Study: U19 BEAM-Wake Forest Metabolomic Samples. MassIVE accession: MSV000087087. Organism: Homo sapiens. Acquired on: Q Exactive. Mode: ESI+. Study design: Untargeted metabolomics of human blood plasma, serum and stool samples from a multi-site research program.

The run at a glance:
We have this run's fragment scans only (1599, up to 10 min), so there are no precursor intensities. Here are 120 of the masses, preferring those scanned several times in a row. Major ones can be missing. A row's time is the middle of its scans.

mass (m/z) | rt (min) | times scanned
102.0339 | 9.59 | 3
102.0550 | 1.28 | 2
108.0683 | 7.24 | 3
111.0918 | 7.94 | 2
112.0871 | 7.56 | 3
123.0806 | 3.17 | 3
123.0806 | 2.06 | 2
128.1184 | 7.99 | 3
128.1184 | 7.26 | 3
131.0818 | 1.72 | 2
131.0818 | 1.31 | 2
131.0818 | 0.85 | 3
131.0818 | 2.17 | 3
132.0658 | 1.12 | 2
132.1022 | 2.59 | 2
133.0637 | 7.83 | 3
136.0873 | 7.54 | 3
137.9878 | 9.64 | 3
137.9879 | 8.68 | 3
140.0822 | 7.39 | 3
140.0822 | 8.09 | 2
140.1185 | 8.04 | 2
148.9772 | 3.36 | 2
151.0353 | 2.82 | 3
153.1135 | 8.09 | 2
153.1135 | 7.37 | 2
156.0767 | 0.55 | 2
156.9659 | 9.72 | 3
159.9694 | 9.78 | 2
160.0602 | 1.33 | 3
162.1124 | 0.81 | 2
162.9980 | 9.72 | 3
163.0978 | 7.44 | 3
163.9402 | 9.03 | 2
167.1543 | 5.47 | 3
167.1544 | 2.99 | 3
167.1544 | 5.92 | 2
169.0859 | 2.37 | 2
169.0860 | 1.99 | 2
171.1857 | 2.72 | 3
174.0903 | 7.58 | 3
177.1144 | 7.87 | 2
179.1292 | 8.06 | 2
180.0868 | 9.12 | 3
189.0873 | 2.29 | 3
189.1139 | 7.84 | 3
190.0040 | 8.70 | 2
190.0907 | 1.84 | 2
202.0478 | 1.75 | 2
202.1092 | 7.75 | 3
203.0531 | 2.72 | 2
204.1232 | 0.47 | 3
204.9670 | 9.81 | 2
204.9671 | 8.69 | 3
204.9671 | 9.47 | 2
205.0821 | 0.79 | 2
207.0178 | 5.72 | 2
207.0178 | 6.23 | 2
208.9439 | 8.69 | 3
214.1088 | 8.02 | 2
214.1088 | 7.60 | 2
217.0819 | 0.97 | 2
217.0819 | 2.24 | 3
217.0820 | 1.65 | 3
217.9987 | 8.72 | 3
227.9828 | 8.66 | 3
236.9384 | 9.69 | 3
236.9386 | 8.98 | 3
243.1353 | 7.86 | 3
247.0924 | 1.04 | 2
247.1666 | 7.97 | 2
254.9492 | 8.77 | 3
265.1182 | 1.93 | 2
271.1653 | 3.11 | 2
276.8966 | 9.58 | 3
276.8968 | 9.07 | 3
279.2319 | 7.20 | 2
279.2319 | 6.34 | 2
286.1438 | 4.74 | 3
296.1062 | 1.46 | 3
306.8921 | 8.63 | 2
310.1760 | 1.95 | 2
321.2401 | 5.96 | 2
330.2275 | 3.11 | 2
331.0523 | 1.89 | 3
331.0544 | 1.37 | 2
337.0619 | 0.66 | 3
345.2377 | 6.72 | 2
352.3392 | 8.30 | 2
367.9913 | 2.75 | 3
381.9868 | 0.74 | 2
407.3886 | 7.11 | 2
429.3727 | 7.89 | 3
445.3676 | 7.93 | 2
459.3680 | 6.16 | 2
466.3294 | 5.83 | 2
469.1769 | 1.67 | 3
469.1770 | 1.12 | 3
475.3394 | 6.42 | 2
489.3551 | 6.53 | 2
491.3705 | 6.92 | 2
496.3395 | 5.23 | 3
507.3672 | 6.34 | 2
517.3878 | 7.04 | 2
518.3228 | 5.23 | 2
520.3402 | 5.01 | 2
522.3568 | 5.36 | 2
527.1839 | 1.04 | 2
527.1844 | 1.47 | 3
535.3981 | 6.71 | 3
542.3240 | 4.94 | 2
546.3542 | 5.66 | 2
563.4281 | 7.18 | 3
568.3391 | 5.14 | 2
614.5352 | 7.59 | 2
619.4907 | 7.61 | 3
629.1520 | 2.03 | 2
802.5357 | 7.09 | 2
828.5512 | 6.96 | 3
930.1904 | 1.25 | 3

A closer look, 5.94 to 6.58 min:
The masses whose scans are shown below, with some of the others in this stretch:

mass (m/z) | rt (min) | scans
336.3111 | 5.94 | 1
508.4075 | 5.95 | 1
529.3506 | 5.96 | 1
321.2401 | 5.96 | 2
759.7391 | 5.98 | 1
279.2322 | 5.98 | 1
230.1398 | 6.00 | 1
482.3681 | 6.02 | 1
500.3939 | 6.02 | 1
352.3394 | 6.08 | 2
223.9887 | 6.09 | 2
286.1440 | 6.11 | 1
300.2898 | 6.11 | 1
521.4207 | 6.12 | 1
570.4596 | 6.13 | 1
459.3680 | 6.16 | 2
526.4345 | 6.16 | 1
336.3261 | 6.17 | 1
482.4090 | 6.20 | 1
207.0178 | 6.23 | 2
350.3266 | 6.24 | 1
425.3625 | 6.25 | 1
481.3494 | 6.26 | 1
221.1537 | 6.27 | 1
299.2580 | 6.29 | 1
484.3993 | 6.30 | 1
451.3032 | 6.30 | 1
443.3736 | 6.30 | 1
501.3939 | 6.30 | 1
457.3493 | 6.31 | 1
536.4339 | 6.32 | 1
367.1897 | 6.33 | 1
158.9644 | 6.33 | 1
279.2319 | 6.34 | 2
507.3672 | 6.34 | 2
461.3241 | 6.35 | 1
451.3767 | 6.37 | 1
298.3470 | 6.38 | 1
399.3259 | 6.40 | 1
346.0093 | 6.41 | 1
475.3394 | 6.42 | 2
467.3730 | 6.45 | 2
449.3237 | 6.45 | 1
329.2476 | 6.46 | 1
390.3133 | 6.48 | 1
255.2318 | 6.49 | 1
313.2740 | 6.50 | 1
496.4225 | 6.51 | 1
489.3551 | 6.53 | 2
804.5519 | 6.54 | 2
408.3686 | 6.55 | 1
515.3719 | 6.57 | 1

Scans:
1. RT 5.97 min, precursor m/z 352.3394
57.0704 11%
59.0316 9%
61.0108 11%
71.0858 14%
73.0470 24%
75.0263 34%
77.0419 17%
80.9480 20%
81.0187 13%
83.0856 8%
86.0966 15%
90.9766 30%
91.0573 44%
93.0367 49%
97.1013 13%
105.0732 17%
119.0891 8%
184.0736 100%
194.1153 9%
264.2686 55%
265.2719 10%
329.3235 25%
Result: Fragments with one fitting formula: 97.1013 C7H13+, 86.0966 C5H12N+, 83.0856 C6H11+, 71.0858 C5H11+, 57.0704 C4H9+.

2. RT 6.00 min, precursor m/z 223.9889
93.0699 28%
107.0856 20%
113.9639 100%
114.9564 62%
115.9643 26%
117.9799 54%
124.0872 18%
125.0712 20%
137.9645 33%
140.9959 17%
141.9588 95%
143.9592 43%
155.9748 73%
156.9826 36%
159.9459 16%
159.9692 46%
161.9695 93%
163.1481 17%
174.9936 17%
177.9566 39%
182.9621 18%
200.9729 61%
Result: Likely inorganic or metal-containing ion.

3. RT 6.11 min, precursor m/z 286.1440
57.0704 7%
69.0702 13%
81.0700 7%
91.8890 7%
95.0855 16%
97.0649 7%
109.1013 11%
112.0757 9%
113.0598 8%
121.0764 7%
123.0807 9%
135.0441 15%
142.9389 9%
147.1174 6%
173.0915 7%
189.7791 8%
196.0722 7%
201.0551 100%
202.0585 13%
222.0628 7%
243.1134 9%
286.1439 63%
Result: Ion formula C17H20NO3+; adduct and structure open. Likely class: Benzodioxoles.
Annotated peaks: 57.0704 C4H9+ | 69.0702 C5H9+ | 81.0700 C6H9+ | 95.0855 C7H11+ | 97.0649 C6H9O+ | 109.1013 C8H13+ | 112.0757 C6H10NO+ | 113.0598 C6H9O2+ | 123.0807 C8H11O+ | 135.0441 C8H7O2+ | 147.1174 C11H15+ | 201.0551 C12H9O3+ (loss of C5H11N) | 286.1439 precursor

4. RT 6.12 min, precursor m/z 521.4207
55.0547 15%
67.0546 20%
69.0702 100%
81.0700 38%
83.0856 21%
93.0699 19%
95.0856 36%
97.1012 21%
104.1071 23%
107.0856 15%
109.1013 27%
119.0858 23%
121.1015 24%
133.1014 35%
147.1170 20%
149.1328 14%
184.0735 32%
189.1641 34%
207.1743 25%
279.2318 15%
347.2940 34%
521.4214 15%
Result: Formula only (level 4): C32H56O5, [M+H]+.
Annotated peaks: 55.0547 C4H7+ | 67.0546 C5H7+ | 69.0702 C5H9+ | 81.0700 C6H9+ | 83.0856 C6H11+ | 93.0699 C7H9+ | 95.0856 C7H11+ | 97.1012 C7H13+ | 107.0856 C8H11+ | 109.1013 C8H13+ | 119.0858 C9H11+ | 121.1015 C9H13+ | 133.1014 C10H13+ | 147.1170 C11H15+ | 149.1328 C11H17+ | 189.1641 C14H21+ | 207.1743 C14H23O+ | 279.2318 C18H31O2+ | 347.2940 C23H39O2+ | 521.4214 precursor

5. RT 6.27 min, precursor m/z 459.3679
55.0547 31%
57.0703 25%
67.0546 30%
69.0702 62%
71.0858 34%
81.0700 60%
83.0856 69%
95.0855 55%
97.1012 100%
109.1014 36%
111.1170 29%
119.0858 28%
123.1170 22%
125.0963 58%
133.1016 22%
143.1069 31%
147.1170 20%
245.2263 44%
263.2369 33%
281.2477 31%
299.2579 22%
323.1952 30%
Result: Best ion formula, uncertain: C26H51O6+.
Annotated peaks: 55.0547 C4H7+ | 57.0703 C4H9+ | 67.0546 C5H7+ | 69.0702 C5H9+ | 71.0858 C5H11+ | 81.0700 C6H9+ | 83.0856 C6H11+ | 95.0855 C7H11+ | 97.1012 C7H13+ | 109.1014 C8H13+ | 111.1170 C8H15+ | 119.0858 C9H11+ | 123.1170 C9H15+ | 125.0963 C8H13O+ | 133.1016 C10H13+ | 143.1069 C8H15O2+ | 147.1170 C11H15+ | 245.2263 C18H29+ | 281.2477 C18H33O2+ | 299.2579 C18H35O3+

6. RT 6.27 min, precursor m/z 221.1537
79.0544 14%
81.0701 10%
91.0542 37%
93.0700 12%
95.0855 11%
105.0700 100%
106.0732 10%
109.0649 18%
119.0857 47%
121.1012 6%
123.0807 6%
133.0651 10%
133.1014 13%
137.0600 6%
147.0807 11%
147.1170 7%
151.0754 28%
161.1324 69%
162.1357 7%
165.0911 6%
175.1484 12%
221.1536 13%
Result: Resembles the [M+H-H2O]+ spectrum of Dihydrojasmonic Acid (CCCCCC1C(=O)CCC1CC(=O)O, m/z 195.1380); the precursor differs by +C2H2. That gives C14H21O2+. Probably C2H2 more (two carbons and a double bond); the site is not known. The formula is firmer than the structure.
Annotated peaks: 79.0544 C6H7+ | 81.0701 C6H9+ | 91.0542 C7H7+ | 93.0700 C7H9+ | 95.0855 C7H11+ | 105.0700 C8H9+ | 109.0649 C7H9O+ | 119.0857 C9H11+ | 121.1012 C9H13+ | 123.0807 C8H11O+ (loss of C6H10O) | 133.0651 C9H9O+ (loss of C5H12O) | 133.1014 C10H13+ (loss of C4H8O2) | 147.0807 C10H11O+ (loss of C4H10O) | 147.1170 C11H15+ (loss of C3H6O2) | 151.0754 C9H11O2+ (loss of C5H10) | 161.1324 C12H17+ (loss of C2H4O2) | 165.0911 C10H13O2+ (loss of C4H8) | 175.1484 C13H19+ (loss of CH2O2) | 221.1536 precursor

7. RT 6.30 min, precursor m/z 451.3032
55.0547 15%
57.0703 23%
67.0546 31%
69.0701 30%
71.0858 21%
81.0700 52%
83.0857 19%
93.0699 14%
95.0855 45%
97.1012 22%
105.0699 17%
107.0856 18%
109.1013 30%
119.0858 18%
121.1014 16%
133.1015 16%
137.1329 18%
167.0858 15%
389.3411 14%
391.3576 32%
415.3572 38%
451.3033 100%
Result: Best ion formula, uncertain: C24H44NaO6+. This scan alone may not settle the call.
Annotated peaks: 55.0547 C4H7+ | 57.0703 C4H9+ | 67.0546 C5H7+ | 69.0701 C5H9+ | 71.0858 C5H11+ | 81.0700 C6H9+ | 83.0857 C6H11+ | 93.0699 C7H9+ | 95.0855 C7H11+ | 97.1012 C7H13+ | 105.0699 C8H9+ | 107.0856 C8H11+ | 109.1013 C8H13+ | 119.0858 C9H11+ | 121.1014 C9H13+ | 133.1015 C10H13+ | 137.1329 C10H17+ | 167.0858 C13H11+ | 451.3033 precursor

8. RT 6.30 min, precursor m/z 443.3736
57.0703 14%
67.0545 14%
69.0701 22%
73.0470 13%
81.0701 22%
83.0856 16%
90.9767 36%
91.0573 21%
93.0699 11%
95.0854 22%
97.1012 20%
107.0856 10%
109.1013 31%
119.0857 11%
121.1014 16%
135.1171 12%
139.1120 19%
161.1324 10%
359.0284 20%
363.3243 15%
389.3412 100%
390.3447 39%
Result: Best ion formula, uncertain: C26H51O5+.
Annotated peaks: 57.0703 C4H9+ | 67.0545 C5H7+ | 69.0701 C5H9+ | 81.0701 C6H9+ | 83.0856 C6H11+ | 93.0699 C7H9+ | 95.0854 C7H11+ | 97.1012 C7H13+ | 107.0856 C8H11+ | 109.1013 C8H13+ | 119.0857 C9H11+ | 121.1014 C9H13+ | 135.1171 C10H15+ | 139.1120 C9H15O+ | 161.1324 C12H17+ | 389.3412 C26H45O2+ (loss of 3 H2O)

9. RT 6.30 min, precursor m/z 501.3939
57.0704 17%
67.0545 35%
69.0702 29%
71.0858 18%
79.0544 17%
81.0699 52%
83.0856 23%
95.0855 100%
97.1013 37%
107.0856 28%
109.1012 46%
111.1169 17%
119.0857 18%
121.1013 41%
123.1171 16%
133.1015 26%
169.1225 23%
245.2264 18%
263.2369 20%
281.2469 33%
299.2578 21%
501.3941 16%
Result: Best ion formula, uncertain: C32H53O4+.
Annotated peaks: 57.0704 C4H9+ | 67.0545 C5H7+ | 69.0702 C5H9+ | 71.0858 C5H11+ | 79.0544 C6H7+ | 81.0699 C6H9+ | 83.0856 C6H11+ | 95.0855 C7H11+ | 97.1013 C7H13+ | 107.0856 C8H11+ | 109.1012 C8H13+ | 111.1169 C8H15+ | 119.0857 C9H11+ | 121.1013 C9H13+ | 123.1171 C9H15+ | 133.1015 C10H13+ | 169.1225 C10H17O2+ | 245.2264 C18H29+ | 263.2369 C18H31O+ | 281.2469 C18H33O2+ | 299.2578 C18H35O3+ | 501.3941 precursor

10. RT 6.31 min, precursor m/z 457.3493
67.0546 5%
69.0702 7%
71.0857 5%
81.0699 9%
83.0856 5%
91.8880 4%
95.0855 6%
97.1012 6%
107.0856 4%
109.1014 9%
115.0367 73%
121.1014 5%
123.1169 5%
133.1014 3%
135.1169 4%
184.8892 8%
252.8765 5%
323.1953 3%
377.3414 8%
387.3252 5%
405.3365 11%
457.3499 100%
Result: Fragments with one fitting formula: 135.1169 C10H15+, 123.1169 C9H15+, 121.1014 C9H13+, 109.1014 C8H13+, 107.0856 C8H11+, 97.1012 C7H13+, 95.0855 C7H11+, 83.0856 C6H11+, 81.0699 C6H9+, 71.0857 C5H11+, 69.0702 C5H9+, 67.0546 C5H7+.

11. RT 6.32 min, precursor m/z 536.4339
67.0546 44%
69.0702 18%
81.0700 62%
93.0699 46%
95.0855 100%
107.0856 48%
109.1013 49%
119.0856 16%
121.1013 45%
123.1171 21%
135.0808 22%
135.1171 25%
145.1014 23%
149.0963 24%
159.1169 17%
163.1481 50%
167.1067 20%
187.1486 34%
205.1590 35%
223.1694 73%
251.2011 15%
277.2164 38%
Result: Fragments with one fitting formula: 163.1481 C12H19+, 159.1169 C12H15+, 149.0963 C10H13O+, 145.1014 C11H13+, 135.1171 C10H15+, 135.0808 C9H11O+, 123.1171 C9H15+, 121.1013 C9H13+, 119.0856 C9H11+, 109.1013 C8H13+, 107.0856 C8H11+, 95.0855 C7H11+, 93.0699 C7H9+, 81.0700 C6H9+, 69.0702 C5H9+, 67.0546 C5H7+. Formula candidates: C29H62NO5S+ 0.39.

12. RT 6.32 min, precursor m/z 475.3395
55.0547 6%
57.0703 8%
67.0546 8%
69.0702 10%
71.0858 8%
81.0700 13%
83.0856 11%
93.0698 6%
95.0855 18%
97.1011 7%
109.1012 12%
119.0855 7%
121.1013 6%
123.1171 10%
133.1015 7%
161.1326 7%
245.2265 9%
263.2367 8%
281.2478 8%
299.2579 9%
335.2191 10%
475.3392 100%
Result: Best ion formula, uncertain: C27H48NaO5+. Another ion of the same compound would help confirm this.
Annotated peaks: 55.0547 C4H7+ | 57.0703 C4H9+ | 67.0546 C5H7+ | 69.0702 C5H9+ | 71.0858 C5H11+ | 81.0700 C6H9+ | 83.0856 C6H11+ | 93.0698 C7H9+ | 95.0855 C7H11+ | 97.1011 C7H13+ | 109.1012 C8H13+ | 119.0855 C9H11+ | 121.1013 C9H13+ | 123.1171 C9H15+ | 133.1015 C10H13+ | 161.1326 C12H17+ | 245.2265 C18H29+ | 263.2367 C18H31O+ | 281.2478 C18H33O2+ | 299.2579 C18H35O3+ | 335.2191 C18H32NaO4+ | 475.3392 precursor

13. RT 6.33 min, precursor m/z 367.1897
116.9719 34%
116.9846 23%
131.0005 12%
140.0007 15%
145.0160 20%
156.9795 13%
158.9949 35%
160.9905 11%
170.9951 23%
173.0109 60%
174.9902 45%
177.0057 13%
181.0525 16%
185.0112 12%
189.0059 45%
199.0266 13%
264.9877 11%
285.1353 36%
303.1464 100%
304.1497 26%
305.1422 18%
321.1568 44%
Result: Unknown.

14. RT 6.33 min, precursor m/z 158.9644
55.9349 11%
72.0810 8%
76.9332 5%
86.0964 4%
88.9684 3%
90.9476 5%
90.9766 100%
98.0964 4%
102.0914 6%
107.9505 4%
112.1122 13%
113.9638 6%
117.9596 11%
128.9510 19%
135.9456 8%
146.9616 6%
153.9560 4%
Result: Likely salt cluster ion.

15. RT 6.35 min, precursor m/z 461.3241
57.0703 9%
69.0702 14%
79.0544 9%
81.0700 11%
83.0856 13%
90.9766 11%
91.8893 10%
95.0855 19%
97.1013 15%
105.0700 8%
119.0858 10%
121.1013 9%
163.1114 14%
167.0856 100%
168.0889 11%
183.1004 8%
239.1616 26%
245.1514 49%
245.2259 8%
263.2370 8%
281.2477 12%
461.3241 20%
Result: Best ion formula, uncertain: C26H46NaO5+. Another ion of the same compound would help confirm this.
Annotated peaks: 57.0703 C4H9+ | 69.0702 C5H9+ | 79.0544 C6H7+ | 81.0700 C6H9+ | 83.0856 C6H11+ | 95.0855 C7H11+ | 97.1013 C7H13+ | 105.0700 C8H9+ | 119.0858 C9H11+ | 121.1013 C9H13+ | 163.1114 C11H15O+ | 167.0856 C13H11+ | 239.1616 C12H24NaO3+ | 245.1514 C14H22NaO2+ | 245.2259 C18H29+ | 263.2370 C18H31O+ | 281.2477 C18H33O2+ | 461.3241 precursor

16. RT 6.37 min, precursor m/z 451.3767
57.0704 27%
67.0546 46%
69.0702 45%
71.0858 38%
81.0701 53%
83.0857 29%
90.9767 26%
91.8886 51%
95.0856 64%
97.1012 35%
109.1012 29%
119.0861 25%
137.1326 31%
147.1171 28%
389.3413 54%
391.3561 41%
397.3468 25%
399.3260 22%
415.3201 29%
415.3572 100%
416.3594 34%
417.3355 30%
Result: Best ion formula, uncertain: C28H51O4+.
Annotated peaks: 57.0704 C4H9+ | 67.0546 C5H7+ | 69.0702 C5H9+ | 71.0858 C5H11+ | 81.0701 C6H9+ | 83.0857 C6H11+ | 95.0856 C7H11+ | 97.1012 C7H13+ | 109.1012 C8H13+ | 119.0861 C9H11+ | 137.1326 C10H17+ | 147.1171 C11H15+ | 389.3413 C26H45O2+ (loss of C2H6O2) | 397.3468 C28H45O+ (loss of 3 H2O) | 399.3260 C27H43O2+ | 415.3572 C28H47O2+ (loss of 2 H2O) | 417.3355 C27H45O3+

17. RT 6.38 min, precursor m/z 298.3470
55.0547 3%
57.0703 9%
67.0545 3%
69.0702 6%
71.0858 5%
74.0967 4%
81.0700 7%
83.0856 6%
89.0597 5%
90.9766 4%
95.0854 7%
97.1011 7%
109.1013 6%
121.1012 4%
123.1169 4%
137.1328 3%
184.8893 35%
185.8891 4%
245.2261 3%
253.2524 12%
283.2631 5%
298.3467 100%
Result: Best ion formula, uncertain: C20H44N+.

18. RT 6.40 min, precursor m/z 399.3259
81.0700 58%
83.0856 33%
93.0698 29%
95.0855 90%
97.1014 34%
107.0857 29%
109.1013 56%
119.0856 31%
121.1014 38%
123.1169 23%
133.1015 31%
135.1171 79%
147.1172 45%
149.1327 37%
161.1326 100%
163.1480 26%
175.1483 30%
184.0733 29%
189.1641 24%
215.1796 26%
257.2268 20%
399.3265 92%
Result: Ion formula C27H43O2+; adduct and structure open. Likely class: Steroids and steroid derivatives.
Annotated peaks: 81.0700 C6H9+ | 83.0856 C6H11+ | 93.0698 C7H9+ | 95.0855 C7H11+ | 97.1014 C7H13+ | 107.0857 C8H11+ | 109.1013 C8H13+ | 119.0856 C9H11+ | 121.1014 C9H13+ | 123.1169 C9H15+ | 133.1015 C10H13+ | 135.1171 C10H15+ | 147.1172 C11H15+ | 149.1327 C11H17+ | 161.1326 C12H17+ | 163.1480 C12H19+ | 175.1483 C13H19+ | 189.1641 C14H21+ | 215.1796 C16H23+ | 257.2268 C19H29+ | 399.3265 precursor

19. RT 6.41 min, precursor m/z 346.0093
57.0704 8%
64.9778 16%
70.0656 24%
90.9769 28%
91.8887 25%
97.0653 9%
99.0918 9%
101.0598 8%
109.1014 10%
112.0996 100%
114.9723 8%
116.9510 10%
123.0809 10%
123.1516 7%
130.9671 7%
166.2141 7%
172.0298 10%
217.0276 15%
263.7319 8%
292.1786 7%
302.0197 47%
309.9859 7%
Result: Reads as iron adduct ion (FeC10H14N2O8+). This scan alone may not settle the call.

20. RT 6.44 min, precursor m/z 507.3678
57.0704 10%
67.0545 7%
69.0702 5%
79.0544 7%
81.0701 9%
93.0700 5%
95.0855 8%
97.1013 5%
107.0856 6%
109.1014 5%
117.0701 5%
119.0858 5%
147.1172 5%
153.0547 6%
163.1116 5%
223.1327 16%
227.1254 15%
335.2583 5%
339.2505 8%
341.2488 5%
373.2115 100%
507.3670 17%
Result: Best ion formula, uncertain: C30H51O6+. The call may need more than this one scan. Some main peaks are unassigned, so the spectrum may be mixed.

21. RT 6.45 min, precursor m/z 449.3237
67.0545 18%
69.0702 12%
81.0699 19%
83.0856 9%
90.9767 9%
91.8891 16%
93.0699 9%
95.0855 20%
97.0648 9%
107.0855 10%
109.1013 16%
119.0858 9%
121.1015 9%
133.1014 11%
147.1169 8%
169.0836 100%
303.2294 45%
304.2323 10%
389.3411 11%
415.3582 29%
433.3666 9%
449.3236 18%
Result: Fragments with one fitting formula: 147.1169 C11H15+, 133.1014 C10H13+, 121.1015 C9H13+, 119.0858 C9H11+, 109.1013 C8H13+, 107.0855 C8H11+, 97.0648 C6H9O+, 95.0855 C7H11+, 93.0699 C7H9+, 83.0856 C6H11+, 81.0699 C6H9+, 69.0702 C5H9+, 67.0545 C5H7+.

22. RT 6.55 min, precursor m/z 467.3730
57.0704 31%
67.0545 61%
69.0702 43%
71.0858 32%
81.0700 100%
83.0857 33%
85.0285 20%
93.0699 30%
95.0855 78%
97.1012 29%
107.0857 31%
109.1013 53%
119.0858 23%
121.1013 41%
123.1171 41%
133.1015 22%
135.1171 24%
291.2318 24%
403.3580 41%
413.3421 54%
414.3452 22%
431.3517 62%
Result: Ion formula C28H51O5+; adduct and structure open.
Annotated peaks: 57.0704 C4H9+ | 67.0545 C5H7+ | 69.0702 C5H9+ | 71.0858 C5H11+ | 81.0700 C6H9+ | 83.0857 C6H11+ | 85.0285 C4H5O2+ | 93.0699 C7H9+ | 95.0855 C7H11+ | 97.1012 C7H13+ | 107.0857 C8H11+ | 109.1013 C8H13+ | 119.0858 C9H11+ | 121.1013 C9H13+ | 123.1171 C9H15+ | 133.1015 C10H13+ | 135.1171 C10H15+ | 291.2318 C19H31O2+ | 403.3580 C27H47O2+ (loss of CH2O2 + H2O) | 413.3421 C28H45O2+ (loss of 3 H2O) | 431.3517 C28H47O3+ (loss of 2 H2O)

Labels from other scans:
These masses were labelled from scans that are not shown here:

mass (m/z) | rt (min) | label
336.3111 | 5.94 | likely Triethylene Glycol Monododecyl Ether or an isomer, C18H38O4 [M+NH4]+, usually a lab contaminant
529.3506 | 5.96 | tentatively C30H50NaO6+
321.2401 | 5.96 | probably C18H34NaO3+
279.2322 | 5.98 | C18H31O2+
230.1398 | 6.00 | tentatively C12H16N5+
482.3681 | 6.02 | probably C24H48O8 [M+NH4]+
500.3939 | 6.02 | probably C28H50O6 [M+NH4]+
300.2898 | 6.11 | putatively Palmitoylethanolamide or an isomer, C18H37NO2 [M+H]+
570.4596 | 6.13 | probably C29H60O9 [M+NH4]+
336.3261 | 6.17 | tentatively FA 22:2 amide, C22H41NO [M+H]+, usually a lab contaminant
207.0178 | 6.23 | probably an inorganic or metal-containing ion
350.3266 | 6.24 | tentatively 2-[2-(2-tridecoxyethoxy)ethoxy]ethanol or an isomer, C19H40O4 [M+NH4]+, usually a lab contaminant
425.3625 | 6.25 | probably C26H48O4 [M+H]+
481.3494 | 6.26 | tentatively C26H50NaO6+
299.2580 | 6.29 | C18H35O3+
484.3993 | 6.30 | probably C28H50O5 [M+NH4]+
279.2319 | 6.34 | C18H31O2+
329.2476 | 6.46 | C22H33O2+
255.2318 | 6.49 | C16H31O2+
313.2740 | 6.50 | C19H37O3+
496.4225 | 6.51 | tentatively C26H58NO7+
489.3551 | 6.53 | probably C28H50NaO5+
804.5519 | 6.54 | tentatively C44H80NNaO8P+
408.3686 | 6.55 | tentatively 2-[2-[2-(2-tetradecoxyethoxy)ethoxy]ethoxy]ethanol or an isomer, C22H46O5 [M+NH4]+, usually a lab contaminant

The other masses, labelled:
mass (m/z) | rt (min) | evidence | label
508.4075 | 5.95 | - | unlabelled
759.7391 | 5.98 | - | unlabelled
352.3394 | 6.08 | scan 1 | unlabelled
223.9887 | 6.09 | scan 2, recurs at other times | probably an inorganic or metal-containing ion (perhaps background, or a peak's tail)
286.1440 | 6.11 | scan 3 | C17H20NO3+
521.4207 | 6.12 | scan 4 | probably C32H56O5 [M+H]+
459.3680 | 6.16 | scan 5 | tentatively C26H51O6+
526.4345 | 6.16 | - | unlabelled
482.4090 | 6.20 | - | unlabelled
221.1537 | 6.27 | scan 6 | C14H21O2+
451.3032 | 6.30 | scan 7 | tentatively C24H44NaO6+
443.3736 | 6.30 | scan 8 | tentatively C26H51O5+
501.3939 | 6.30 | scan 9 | tentatively C32H53O4+
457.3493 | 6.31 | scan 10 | unlabelled
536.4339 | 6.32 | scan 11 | unlabelled
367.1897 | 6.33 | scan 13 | unlabelled
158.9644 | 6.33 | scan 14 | probably a salt cluster ion
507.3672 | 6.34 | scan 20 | tentatively C30H51O6+ (the spectrum may be mixed)
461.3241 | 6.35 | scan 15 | tentatively C26H46NaO5+
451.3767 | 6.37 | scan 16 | tentatively C28H51O4+
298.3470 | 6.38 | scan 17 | tentatively C20H44N+
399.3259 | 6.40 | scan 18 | C27H43O2+
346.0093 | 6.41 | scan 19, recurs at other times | probably an iron adduct ion (perhaps background, or a peak's tail)
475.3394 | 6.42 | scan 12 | tentatively C27H48NaO5+
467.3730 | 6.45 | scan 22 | C28H51O5+
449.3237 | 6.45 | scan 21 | unlabelled
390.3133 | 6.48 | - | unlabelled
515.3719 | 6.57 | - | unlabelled